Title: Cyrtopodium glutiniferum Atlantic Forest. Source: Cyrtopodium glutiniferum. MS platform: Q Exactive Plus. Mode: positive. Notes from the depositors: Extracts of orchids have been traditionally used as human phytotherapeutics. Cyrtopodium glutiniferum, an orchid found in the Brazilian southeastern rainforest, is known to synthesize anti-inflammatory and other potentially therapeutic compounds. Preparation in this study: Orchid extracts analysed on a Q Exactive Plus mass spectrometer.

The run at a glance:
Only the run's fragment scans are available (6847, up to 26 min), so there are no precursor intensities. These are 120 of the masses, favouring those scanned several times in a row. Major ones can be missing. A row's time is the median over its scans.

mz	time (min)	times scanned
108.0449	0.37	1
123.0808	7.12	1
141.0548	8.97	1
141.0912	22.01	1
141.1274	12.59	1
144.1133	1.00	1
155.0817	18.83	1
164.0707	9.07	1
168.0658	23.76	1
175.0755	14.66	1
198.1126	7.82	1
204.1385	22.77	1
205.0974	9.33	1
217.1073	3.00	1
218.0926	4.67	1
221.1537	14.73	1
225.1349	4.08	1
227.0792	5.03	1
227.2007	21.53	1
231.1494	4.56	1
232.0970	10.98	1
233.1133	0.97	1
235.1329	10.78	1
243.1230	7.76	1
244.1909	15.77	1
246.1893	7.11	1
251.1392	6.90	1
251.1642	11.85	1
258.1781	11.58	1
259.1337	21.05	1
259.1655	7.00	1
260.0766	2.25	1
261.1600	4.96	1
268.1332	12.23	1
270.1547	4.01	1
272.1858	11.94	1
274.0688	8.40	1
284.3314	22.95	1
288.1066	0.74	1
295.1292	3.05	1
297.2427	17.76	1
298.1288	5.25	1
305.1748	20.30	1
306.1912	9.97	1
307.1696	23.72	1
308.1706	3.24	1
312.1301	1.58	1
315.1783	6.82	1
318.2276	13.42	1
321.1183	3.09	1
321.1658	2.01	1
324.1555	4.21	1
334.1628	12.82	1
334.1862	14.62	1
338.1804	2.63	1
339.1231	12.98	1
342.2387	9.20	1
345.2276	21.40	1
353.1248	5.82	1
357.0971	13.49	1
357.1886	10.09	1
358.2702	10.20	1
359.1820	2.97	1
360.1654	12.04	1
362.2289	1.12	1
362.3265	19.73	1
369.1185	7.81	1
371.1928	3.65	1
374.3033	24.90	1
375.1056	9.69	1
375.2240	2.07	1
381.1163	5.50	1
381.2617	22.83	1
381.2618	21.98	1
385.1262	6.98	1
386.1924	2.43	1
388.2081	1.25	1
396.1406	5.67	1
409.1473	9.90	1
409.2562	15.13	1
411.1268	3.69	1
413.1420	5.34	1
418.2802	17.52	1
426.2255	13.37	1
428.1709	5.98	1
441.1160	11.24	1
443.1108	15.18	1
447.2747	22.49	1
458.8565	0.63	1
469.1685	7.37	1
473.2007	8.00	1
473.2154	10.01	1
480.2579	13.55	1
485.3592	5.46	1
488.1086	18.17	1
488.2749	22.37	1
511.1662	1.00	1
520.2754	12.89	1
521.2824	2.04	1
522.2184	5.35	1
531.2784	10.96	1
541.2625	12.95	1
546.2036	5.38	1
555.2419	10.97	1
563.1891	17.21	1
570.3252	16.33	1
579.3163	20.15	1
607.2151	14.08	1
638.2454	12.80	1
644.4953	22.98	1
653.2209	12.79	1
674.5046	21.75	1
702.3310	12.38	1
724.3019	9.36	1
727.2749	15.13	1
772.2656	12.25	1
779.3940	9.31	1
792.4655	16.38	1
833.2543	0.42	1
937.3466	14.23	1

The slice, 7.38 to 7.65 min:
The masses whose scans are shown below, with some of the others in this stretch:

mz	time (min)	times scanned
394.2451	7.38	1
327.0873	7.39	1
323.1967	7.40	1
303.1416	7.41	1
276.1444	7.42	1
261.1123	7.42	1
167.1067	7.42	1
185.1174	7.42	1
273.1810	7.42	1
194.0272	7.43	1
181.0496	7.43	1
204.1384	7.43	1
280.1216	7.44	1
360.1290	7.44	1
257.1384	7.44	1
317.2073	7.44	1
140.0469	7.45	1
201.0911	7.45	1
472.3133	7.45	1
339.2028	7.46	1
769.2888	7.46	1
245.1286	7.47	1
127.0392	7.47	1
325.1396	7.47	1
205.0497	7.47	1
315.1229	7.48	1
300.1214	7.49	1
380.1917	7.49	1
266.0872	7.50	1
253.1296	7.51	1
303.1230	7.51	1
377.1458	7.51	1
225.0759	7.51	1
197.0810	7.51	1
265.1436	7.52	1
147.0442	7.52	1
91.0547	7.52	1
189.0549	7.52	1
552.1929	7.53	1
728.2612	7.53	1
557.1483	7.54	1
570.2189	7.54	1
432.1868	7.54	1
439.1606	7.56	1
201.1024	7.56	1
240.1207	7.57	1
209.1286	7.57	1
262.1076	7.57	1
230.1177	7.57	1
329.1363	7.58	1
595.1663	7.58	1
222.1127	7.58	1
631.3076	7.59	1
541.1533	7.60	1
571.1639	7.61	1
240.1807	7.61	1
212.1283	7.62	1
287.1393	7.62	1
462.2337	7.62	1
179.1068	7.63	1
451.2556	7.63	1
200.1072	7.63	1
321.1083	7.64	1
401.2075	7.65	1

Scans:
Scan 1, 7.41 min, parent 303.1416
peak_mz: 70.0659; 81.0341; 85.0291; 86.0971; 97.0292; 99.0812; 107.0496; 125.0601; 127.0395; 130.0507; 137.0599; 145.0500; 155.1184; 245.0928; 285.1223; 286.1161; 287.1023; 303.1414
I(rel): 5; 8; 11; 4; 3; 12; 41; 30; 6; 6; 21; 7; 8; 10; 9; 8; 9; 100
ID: Precursor loses NH3 to 286.1161. Candidate ion formulas, none certain: C10H19N6O5+ 0.52. The first would be C10H18N6O5 as [M+H]+. If C10H19N6O5+: assigned product ions: 286.1161 C10H16N5O5+, 155.1184 C8H15N2O+, 145.0500 C6H9O4+, 130.0507 C5H8NO3+, 127.0395 C6H7O3+, 99.0812 C6H11O+, 97.0292 C5H5O2+, 86.0971 C5H12N+, 85.0291 C4H5O2+, 81.0341 C5H5O+, 70.0659 C4H8N+. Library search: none.

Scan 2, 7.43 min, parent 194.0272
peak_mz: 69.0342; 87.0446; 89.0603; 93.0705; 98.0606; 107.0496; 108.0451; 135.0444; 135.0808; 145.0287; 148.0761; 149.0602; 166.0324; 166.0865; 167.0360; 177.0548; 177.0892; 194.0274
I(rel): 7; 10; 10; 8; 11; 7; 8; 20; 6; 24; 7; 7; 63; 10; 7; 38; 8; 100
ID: Precursor loses CO to 166.0324. Fragments with one fitting formula: 108.0451 C6H6NO+, 107.0496 C7H7O+, 69.0342 C4H5O+. No confident formula. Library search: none.

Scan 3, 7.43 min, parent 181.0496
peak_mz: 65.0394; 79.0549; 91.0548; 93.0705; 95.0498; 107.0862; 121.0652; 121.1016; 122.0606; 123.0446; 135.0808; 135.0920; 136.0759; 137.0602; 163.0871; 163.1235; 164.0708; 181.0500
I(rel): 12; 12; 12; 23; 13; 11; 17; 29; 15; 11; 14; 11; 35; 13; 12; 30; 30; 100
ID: Ion formula probably C9H9O4+. Possibly formed in the source.

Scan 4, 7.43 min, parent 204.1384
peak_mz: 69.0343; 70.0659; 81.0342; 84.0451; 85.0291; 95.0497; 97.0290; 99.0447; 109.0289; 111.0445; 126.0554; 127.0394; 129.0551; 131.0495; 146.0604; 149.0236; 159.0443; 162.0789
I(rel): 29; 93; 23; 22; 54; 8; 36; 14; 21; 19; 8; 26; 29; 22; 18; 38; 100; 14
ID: Ion C13H18NO+, likely [M+H]+ of C13H17NO; structure open. Some main peaks are unassigned, so the spectrum may be mixed.

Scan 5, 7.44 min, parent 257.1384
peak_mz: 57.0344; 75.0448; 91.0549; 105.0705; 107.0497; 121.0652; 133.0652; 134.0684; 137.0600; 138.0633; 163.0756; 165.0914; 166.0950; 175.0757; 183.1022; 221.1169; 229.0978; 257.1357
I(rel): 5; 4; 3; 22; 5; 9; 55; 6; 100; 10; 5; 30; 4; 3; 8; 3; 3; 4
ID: [M+H]+ of C13H20O5; best candidate, uncertain: 2-[4-(3-Hydroxypropyl)-2-methoxyphenoxy]-1,3-propanediol, COc1cc(CCCO)ccc1OC(CO)CO. (p = 0.63). Class: Phenol ethers.
Structure candidates for C13H20O5 [M+H]+, most likely first:
2-[4-(3-Hydroxypropyl)-2-methoxyphenoxy]-1,3-propanediol, COc1cc(CCCO)ccc1OC(CO)CO: 0.63
none of these: 0.37
Peak assignments:
183.1022 C10H15O3+ (loss of C3H6O2)
165.0914 C10H13O2+ (loss of C3H8O3)
163.0756 C10H11O2+
137.0600 C8H9O2+
133.0652 C9H9O+
121.0652 C8H9O+
107.0497 C7H7O+
105.0705 C8H9+
57.0344 C3H5O+

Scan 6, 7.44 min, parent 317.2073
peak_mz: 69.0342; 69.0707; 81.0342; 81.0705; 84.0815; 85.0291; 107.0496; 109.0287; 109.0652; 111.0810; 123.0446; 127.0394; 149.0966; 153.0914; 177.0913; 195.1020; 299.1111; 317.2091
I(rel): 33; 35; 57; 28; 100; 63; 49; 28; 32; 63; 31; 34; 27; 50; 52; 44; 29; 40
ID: Fragments with one fitting formula: 149.0966 C10H13O+, 127.0394 C6H7O3+, 123.0446 C7H7O2+, 111.0810 C7H11O+, 109.0652 C7H9O+, 109.0287 C6H5O2+, 107.0496 C7H7O+, 85.0291 C4H5O2+, 84.0815 C5H10N+, 81.0705 C6H9+, 81.0342 C5H5O+, 69.0342 C4H5O+. Often a marker: 84.0815 (lysine or pipecolate immonium); isomers are possible. Candidate ion formulas, none certain: C15H29N2O5+ 0.45. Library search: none.

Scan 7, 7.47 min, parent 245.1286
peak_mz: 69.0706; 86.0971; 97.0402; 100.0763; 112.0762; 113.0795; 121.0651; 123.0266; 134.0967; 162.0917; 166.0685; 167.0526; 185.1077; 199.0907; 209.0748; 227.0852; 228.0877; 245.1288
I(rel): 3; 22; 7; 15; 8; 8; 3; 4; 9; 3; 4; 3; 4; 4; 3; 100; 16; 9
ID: Fragments with one fitting formula: 134.0967 C9H12N+, 112.0762 C6H10NO+, 100.0763 C5H10NO+, 97.0402 C4H5N2O+, 86.0971 C5H12N+. Often a marker: 86.0971 (leucine or isoleucine immonium); isomers are possible. No confident formula. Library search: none.

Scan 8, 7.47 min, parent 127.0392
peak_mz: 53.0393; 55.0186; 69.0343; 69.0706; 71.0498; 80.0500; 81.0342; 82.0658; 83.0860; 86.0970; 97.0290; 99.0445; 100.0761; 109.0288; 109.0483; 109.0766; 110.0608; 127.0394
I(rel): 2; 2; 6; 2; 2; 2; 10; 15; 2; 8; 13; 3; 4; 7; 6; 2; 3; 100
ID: Precursor loses H2O to 109.0288, CO to 99.0445, CH2O to 97.0290, CH2O2 to 81.0342. Fragments with one fitting formula: 109.0288 C6H5O2+, 99.0445 C5H7O2+, 97.0290 C5H5O2+, 81.0342 C5H5O+, 71.0498 C4H7O+. No confident formula. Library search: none.

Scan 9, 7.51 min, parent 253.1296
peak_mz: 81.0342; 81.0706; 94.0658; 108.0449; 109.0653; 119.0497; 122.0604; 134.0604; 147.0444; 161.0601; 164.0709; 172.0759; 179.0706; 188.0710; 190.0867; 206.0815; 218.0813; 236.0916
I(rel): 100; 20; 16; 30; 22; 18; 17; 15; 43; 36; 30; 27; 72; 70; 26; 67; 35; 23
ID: Candidate ion formulas, none certain: C11H17N4O3+ 0.79. The first would be C11H16N4O3 as [M+H]+. If C11H17N4O3+: fragments: 164.0709 C9H10NO2+, 147.0444 C9H7O2+, 134.0604 C8H8NO+, 122.0604 C7H8NO+, 119.0497 C8H7O+, 109.0653 C7H9O+, 108.0449 C6H6NO+, 94.0658 C6H8N+, 81.0706 C6H9+, 81.0342 C5H5O+. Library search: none.

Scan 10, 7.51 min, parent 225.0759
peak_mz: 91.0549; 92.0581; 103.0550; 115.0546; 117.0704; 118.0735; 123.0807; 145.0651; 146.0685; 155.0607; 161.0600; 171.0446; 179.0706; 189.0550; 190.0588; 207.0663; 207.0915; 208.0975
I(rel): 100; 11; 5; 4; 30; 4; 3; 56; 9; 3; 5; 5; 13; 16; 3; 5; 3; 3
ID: The ion is C11H13O5+. (p = 1.00).
Peak assignments:
207.0663 C11H11O4+ (loss of H2O)
189.0550 C11H9O3+ (loss of 2 H2O)
179.0706 C10H11O3+ (loss of CH2O2)
171.0446 C11H7O2+ (loss of 3 H2O)
161.0600 C10H9O2+ (loss of CH2O2 + H2O)
145.0651 C10H9O+ (loss of CH4O4)
117.0704 C9H9+
103.0550 C8H7+
91.0549 C7H7+

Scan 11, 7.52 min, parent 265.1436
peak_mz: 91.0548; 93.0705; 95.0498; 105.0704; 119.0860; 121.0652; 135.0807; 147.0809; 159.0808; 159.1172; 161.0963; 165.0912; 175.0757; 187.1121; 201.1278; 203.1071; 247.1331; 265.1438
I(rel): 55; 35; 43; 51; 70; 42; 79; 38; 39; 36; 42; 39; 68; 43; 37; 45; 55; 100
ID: The ion is C15H21O4+. (p = 1.00).
Peak assignments:
265.1438 precursor
247.1331 C15H19O3+ (loss of H2O)
203.1071 C13H15O2+ (loss of C2H6O2)
201.1278 C14H17O+ (loss of CH2O2 + H2O)
187.1121 C13H15O+ (loss of C2H6O3)
175.0757 C11H11O2+ (loss of C4H10O2)
165.0912 C10H13O2+
161.0963 C11H13O+
159.1172 C12H15+
159.0808 C11H11O+
147.0809 C10H11O+
135.0807 C9H11O+
121.0652 C8H9O+
119.0860 C9H11+
105.0704 C8H9+
95.0498 C6H7O+
93.0705 C7H9+
91.0548 C7H7+

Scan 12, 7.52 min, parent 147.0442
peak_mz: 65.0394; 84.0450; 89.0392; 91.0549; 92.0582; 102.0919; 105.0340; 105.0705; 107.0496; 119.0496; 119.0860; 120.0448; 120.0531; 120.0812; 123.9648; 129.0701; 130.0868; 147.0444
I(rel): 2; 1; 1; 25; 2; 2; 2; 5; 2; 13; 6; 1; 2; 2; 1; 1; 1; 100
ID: The ion is C9H7O2+. Possibly formed in the source. (p = 1.00).
Peak assignments:
147.0444 precursor
119.0496 C8H7O+ (loss of CO)
105.0340 C7H5O+ (loss of C2H2O)
91.0549 C7H7+ (loss of C2O2)
65.0394 C5H5+ (loss of C4H2O2)

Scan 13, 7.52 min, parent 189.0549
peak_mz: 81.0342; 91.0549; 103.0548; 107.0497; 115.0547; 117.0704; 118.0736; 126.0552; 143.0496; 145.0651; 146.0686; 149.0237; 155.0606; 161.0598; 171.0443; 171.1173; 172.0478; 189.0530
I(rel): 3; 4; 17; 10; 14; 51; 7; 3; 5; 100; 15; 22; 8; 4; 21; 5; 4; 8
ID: The ion is C11H9O3+. (p = 1.00).
Peak assignments:
171.0443 C11H7O2+ (loss of H2O)
161.0598 C10H9O2+ (loss of CO)
149.0237 C8H5O3+ (loss of C3H4)
145.0651 C10H9O+ (loss of CO2)
143.0496 C10H7O+ (loss of CH2O2)
117.0704 C9H9+ (loss of C2O3)
115.0547 C9H7+ (loss of C2H2O3)
107.0497 C7H7O+ (loss of C4H2O2)
103.0548 C8H7+ (loss of C3H2O3)

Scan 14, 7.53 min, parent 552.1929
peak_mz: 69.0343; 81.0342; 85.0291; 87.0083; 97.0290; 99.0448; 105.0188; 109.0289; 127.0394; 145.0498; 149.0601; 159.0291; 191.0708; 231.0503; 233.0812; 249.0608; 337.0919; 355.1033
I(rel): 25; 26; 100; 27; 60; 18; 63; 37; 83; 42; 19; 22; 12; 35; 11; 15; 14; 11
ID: Ion C22H34NO15+, likely [M+NH4]+ of C22H30O15; structure open. (p = 0.98).
Peak assignments:
355.1033 C16H19O9+
249.0608 C9H13O8+
233.0812 C13H13O4+
231.0503 C9H11O7+
191.0708 C11H11O3+
159.0291 C6H7O5+
149.0601 C9H9O2+
145.0498 C6H9O4+
127.0394 C6H7O3+
109.0289 C6H5O2+
105.0188 C3H5O4+
99.0448 C5H7O2+
97.0290 C5H5O2+
87.0083 C3H3O3+
85.0291 C4H5O2+
81.0342 C5H5O+
69.0343 C4H5O+

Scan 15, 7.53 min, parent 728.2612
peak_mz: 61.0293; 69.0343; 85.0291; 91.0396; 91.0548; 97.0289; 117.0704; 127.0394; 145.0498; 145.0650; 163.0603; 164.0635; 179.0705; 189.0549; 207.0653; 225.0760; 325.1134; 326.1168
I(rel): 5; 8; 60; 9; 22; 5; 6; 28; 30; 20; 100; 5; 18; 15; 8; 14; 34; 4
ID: The ion is C29H46NO20+. (p = 0.97). Class: Organooxygen compounds.
Peak assignments:
325.1134 C12H21O10+
225.0760 C11H13O5+
207.0653 C11H11O4+
189.0549 C11H9O3+
179.0705 C10H11O3+
163.0603 C6H11O5+
145.0650 C10H9O+
145.0498 C6H9O4+
127.0394 C6H7O3+
117.0704 C9H9+
97.0289 C5H5O2+
91.0548 C7H7+
91.0396 C3H7O3+
85.0291 C4H5O2+
69.0343 C4H5O+
61.0293 C2H5O2+

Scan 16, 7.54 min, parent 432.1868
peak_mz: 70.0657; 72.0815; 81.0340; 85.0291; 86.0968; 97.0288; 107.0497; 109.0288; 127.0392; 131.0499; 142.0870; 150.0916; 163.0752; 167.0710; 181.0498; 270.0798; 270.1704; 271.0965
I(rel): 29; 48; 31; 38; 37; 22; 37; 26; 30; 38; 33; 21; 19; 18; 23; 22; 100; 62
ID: Ion formula probably C19H30NO10+. (p = 0.81).
Peak assignments:
270.1704 C14H24NO4+
181.0498 C9H9O4+
167.0710 C9H11O3+
163.0752 C10H11O2+
150.0916 C9H12NO+
142.0870 C7H12NO2+
131.0499 C9H7O+
127.0392 C6H7O3+
109.0288 C6H5O2+
107.0497 C7H7O+
97.0288 C5H5O2+
86.0968 C5H12N+
85.0291 C4H5O2+
81.0340 C5H5O+
72.0815 C4H10N+
70.0657 C4H8N+

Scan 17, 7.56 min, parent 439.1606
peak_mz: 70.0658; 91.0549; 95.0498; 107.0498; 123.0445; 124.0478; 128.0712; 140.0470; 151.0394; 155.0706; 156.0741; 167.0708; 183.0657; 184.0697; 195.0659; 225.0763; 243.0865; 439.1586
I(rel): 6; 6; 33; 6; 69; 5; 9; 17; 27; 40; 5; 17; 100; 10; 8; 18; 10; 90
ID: Fragments with one fitting formula: 155.0706 C8H11O3+, 151.0394 C8H7O3+, 128.0712 C6H10NO2+, 123.0445 C7H7O2+, 107.0498 C7H7O+, 95.0498 C6H7O+, 91.0549 C7H7+, 70.0658 C4H8N+. No confident formula. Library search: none.

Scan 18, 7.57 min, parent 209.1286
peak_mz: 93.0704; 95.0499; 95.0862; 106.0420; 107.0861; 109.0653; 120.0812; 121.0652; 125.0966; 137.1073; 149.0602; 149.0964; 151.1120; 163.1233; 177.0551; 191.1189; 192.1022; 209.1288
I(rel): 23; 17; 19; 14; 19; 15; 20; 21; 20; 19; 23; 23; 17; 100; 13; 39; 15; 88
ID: The ion is C11H17N2O2+. (p = 0.96).
Peak assignments:
209.1288 precursor
192.1022 C11H14NO2+ (loss of NH3)
191.1189 C11H15N2O+ (loss of H2O)
163.1233 C10H15N2+ (loss of CH2O2)
151.1120 C10H15O+ (loss of CH2N2O)
149.0964 C10H13O+ (loss of CH4N2O)
149.0602 C9H9O2+ (loss of C2H8N2)
137.1073 C8H13N2+ (loss of C3H4O2)
125.0966 C8H13O+ (loss of C3H4N2O)
121.0652 C8H9O+ (loss of C3H8N2O)
120.0812 C8H10N+ (loss of C3H7NO2)
109.0653 C7H9O+
107.0861 C8H11+
106.0420 C7H6O+•
95.0862 C7H11+
95.0499 C6H7O+
93.0704 C7H9+

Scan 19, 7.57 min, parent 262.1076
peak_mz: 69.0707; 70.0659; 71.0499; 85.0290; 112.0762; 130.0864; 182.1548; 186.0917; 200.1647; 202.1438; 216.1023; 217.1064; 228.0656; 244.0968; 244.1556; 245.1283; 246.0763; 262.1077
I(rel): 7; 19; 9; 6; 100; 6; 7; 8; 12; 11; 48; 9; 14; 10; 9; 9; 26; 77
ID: The ion is C14H16NO4+. (p = 0.99).
Peak assignments:
262.1077 precursor
246.0763 C13H12NO4+ (loss of CH4)
228.0656 C13H10NO3+
216.1023 C13H14NO2+ (loss of CH2O2)
186.0917 C12H12NO+ (loss of C2H4O3)
130.0864 C6H12NO2+
112.0762 C6H10NO+
85.0290 C4H5O2+
71.0499 C4H7O+
70.0659 C4H8N+
69.0707 C5H9+

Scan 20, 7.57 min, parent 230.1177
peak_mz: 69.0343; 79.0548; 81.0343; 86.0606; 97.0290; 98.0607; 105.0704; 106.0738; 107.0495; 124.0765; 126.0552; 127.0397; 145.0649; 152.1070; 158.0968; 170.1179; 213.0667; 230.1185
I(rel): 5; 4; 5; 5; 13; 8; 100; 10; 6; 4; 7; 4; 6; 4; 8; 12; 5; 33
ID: The ion is C14H16NO2+. (p = 0.97).
Peak assignments:
230.1185 precursor
158.0968 C11H12N+ (loss of C3H4O2)
145.0649 C10H9O+ (loss of C4H7NO)
126.0552 C6H8NO2+
107.0495 C7H7O+
105.0704 C8H9+
98.0607 C5H8NO+
97.0290 C5H5O2+
86.0606 C4H8NO+
81.0343 C5H5O+
79.0548 C6H7+
69.0343 C4H5O+

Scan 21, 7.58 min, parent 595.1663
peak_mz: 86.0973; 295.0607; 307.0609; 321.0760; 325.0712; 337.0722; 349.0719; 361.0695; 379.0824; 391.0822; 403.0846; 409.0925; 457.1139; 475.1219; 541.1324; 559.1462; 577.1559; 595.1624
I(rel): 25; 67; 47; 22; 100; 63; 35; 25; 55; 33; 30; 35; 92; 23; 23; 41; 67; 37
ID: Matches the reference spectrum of Vicenin 2. Formula C27H30O15, ion [M+H]+, structure O=c1cc(-c2ccc(O)cc2)oc2c(C3OC(CO)C(O)C(O)C3O)c(O)c(C3OC(CO)C(O)C(O)C3O)c(O)c12. Alternative with the same formula: 5,7-dihydroxy-3-(4-hydroxyphenyl)-6,8-bis[3,4,5-trihydroxy-6-(hydroxymethyl)oxan-2-yl]chromen-4-one (O=c1c(-c2ccc(O)cc2)coc2c(C3OC(CO)C(O)C(O)C3O)c(O)c(C3OC(CO)C(O)C(O)C3O)c(O)c12). (Phenylpropanoids and polyketides > Flavonoids).
Peak assignments:
595.1624 precursor
559.1462 C27H27O13+ (loss of 2 H2O)
457.1139 C23H21O10+
337.0722 C19H13O6+
325.0712 C18H13O6+
307.0609 C18H11O5+
295.0607 C17H11O5+

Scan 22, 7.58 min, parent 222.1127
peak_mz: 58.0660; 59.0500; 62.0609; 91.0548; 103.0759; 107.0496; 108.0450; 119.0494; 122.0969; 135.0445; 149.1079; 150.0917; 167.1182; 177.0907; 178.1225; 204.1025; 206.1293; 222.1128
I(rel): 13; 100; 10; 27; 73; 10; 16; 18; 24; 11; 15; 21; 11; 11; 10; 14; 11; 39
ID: The ion is C12H16NO3+. (p = 0.99).
Peak assignments:
222.1128 precursor
204.1025 C12H14NO2+ (loss of H2O)
178.1225 C11H16NO+ (loss of CO2)
150.0917 C9H12NO+ (loss of C3H4O2)
135.0445 C8H7O2+ (loss of C4H9NO)
122.0969 C8H12N+
119.0494 C8H7O+
108.0450 C6H6NO+
107.0496 C7H7O+
103.0759 C5H11O2+
91.0548 C7H7+
62.0609 C2H8NO+
59.0500 C3H7O+
58.0660 C3H8N+

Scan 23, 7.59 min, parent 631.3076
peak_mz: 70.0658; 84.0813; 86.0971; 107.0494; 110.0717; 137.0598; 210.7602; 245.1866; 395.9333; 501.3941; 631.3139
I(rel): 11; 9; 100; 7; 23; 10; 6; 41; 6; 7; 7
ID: Fragments with one fitting formula: 110.0717 C5H8N3+, 107.0494 C7H7O+, 86.0971 C5H12N+, 84.0813 C5H10N+, 70.0658 C4H8N+. Often a marker: 110.0717 (histidine immonium), 86.0971 (leucine or isoleucine immonium); isomers are possible. No confident formula. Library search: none.

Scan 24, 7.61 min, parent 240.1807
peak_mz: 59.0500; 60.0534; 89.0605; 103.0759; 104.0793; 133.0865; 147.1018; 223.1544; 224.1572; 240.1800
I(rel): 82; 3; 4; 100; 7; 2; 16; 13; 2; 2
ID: Tetraglyme, COCCOCCOCCOCCOC; C10H22O5, [M+NH4]+. No standard was run. (p = 0.99). Class: Organooxygen compounds.
Structure candidates for C10H22O5 [M+NH4]+, most likely first:
Tetraglyme, COCCOCCOCCOCCOC: 0.99
none of these: 0.01
Peak assignments:
240.1800 precursor
223.1544 C10H23O5+ (loss of NH3)
147.1018 C7H15O3+
103.0759 C5H11O2+
59.0500 C3H7O+

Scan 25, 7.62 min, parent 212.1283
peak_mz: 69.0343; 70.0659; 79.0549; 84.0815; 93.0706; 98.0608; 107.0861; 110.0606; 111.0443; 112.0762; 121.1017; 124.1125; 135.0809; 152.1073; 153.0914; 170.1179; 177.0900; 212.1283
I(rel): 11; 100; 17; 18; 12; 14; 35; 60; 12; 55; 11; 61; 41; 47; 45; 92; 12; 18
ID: The ion is C11H18NO3+. (p = 0.99).
Peak assignments:
212.1283 precursor
170.1179 C9H16NO2+ (loss of C2H2O)
153.0914 C9H13O2+ (loss of C2H5NO)
152.1073 C9H14NO+ (loss of C2H4O2)
135.0809 C9H11O+ (loss of C2H7NO2)
124.1125 C8H14N+ (loss of C3H4O3)
121.1017 C9H13+ (loss of C2H5NO3)
112.0762 C6H10NO+
111.0443 C6H7O2+
110.0606 C6H8NO+
107.0861 C8H11+
98.0608 C5H8NO+
93.0706 C7H9+
84.0815 C5H10N+
79.0549 C6H7+
70.0659 C4H8N+
69.0343 C4H5O+

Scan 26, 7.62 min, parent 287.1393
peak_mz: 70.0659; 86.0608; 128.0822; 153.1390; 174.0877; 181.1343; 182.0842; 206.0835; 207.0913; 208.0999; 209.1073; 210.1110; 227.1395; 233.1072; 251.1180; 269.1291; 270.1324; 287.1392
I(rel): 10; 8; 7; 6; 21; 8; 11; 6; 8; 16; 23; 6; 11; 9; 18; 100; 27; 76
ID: Ion C16H19N2O3+, likely [M+H]+ of C16H18N2O3; structure open. (p = 0.99). Class: Harmala alkaloids.
Peak assignments:
287.1392 precursor
269.1291 C16H17N2O2+ (loss of H2O)
251.1180 C16H15N2O+ (loss of 2 H2O)
209.1073 C14H13N2+ (loss of C2H6O3)
208.0999 C14H12N2+•
182.0842 C12H10N2+•
86.0608 C4H8NO+
70.0659 C4H8N+

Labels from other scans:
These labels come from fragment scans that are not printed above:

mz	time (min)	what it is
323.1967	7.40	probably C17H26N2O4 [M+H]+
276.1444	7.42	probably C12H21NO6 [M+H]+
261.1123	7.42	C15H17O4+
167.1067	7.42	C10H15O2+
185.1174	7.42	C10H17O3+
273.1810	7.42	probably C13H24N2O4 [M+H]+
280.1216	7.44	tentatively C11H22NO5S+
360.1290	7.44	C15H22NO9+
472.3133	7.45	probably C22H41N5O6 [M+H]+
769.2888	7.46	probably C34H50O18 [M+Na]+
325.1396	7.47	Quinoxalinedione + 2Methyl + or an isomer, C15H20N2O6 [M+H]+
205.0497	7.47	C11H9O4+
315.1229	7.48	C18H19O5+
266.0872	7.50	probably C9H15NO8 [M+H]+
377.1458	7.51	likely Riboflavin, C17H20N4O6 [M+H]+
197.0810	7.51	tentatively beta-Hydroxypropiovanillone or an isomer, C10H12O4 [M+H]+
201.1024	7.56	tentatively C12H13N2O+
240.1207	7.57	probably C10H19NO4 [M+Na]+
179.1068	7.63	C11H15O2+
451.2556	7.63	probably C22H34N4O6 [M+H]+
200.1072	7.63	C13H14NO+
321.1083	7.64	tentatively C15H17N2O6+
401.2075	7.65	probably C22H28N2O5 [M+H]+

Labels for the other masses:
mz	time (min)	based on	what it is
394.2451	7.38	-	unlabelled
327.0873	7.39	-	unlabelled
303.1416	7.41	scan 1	unlabelled
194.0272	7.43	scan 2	unlabelled
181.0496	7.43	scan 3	tentatively C9H9O4+
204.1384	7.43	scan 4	probably C13H17NO [M+H]+ (the spectrum may be mixed)
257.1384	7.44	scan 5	tentatively 2-[4-(3-Hydroxypropyl)-2-methoxyphenoxy]-1,3-propanediol, C13H20O5 [M+H]+
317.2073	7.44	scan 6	unlabelled
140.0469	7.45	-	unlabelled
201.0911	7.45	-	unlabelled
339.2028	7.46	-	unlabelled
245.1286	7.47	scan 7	unlabelled
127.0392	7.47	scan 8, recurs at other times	unlabelled (perhaps background, or a peak's tail)
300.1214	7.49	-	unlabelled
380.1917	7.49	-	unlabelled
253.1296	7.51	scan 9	unlabelled
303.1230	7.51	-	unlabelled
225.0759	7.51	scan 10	C11H13O5+
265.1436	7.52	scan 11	C15H21O4+
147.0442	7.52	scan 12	C9H7O2+
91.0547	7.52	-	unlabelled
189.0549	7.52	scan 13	C11H9O3+
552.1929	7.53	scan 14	probably C22H30O15 [M+NH4]+
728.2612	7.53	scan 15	C29H46NO20+
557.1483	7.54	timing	probably [M+Na]+ of the molecule that gives 552.1929 (C22H30O15)
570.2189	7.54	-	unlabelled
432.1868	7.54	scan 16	tentatively C19H30NO10+
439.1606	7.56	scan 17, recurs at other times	unlabelled (perhaps background, or a peak's tail)
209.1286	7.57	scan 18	C11H17N2O2+
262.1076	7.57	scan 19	C14H16NO4+
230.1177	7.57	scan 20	C14H16NO2+
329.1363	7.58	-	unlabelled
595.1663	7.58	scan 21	putatively Vicenin 2 or an isomer, C27H30O15 [M+H]+
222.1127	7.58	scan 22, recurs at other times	C12H16NO3+ (perhaps background, or a peak's tail)
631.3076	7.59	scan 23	unlabelled
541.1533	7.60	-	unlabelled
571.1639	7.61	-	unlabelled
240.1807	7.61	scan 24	Tetraglyme, C10H22O5 [M+NH4]+, usually a lab contaminant
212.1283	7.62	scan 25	C11H18NO3+
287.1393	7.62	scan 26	probably C16H18N2O3 [M+H]+
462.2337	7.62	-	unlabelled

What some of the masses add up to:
- At 7.53 min, 2 masses probably come from one molecule, C22H30O15: 552.1929 [M+NH4]+ and 557.1483 [M+Na]+.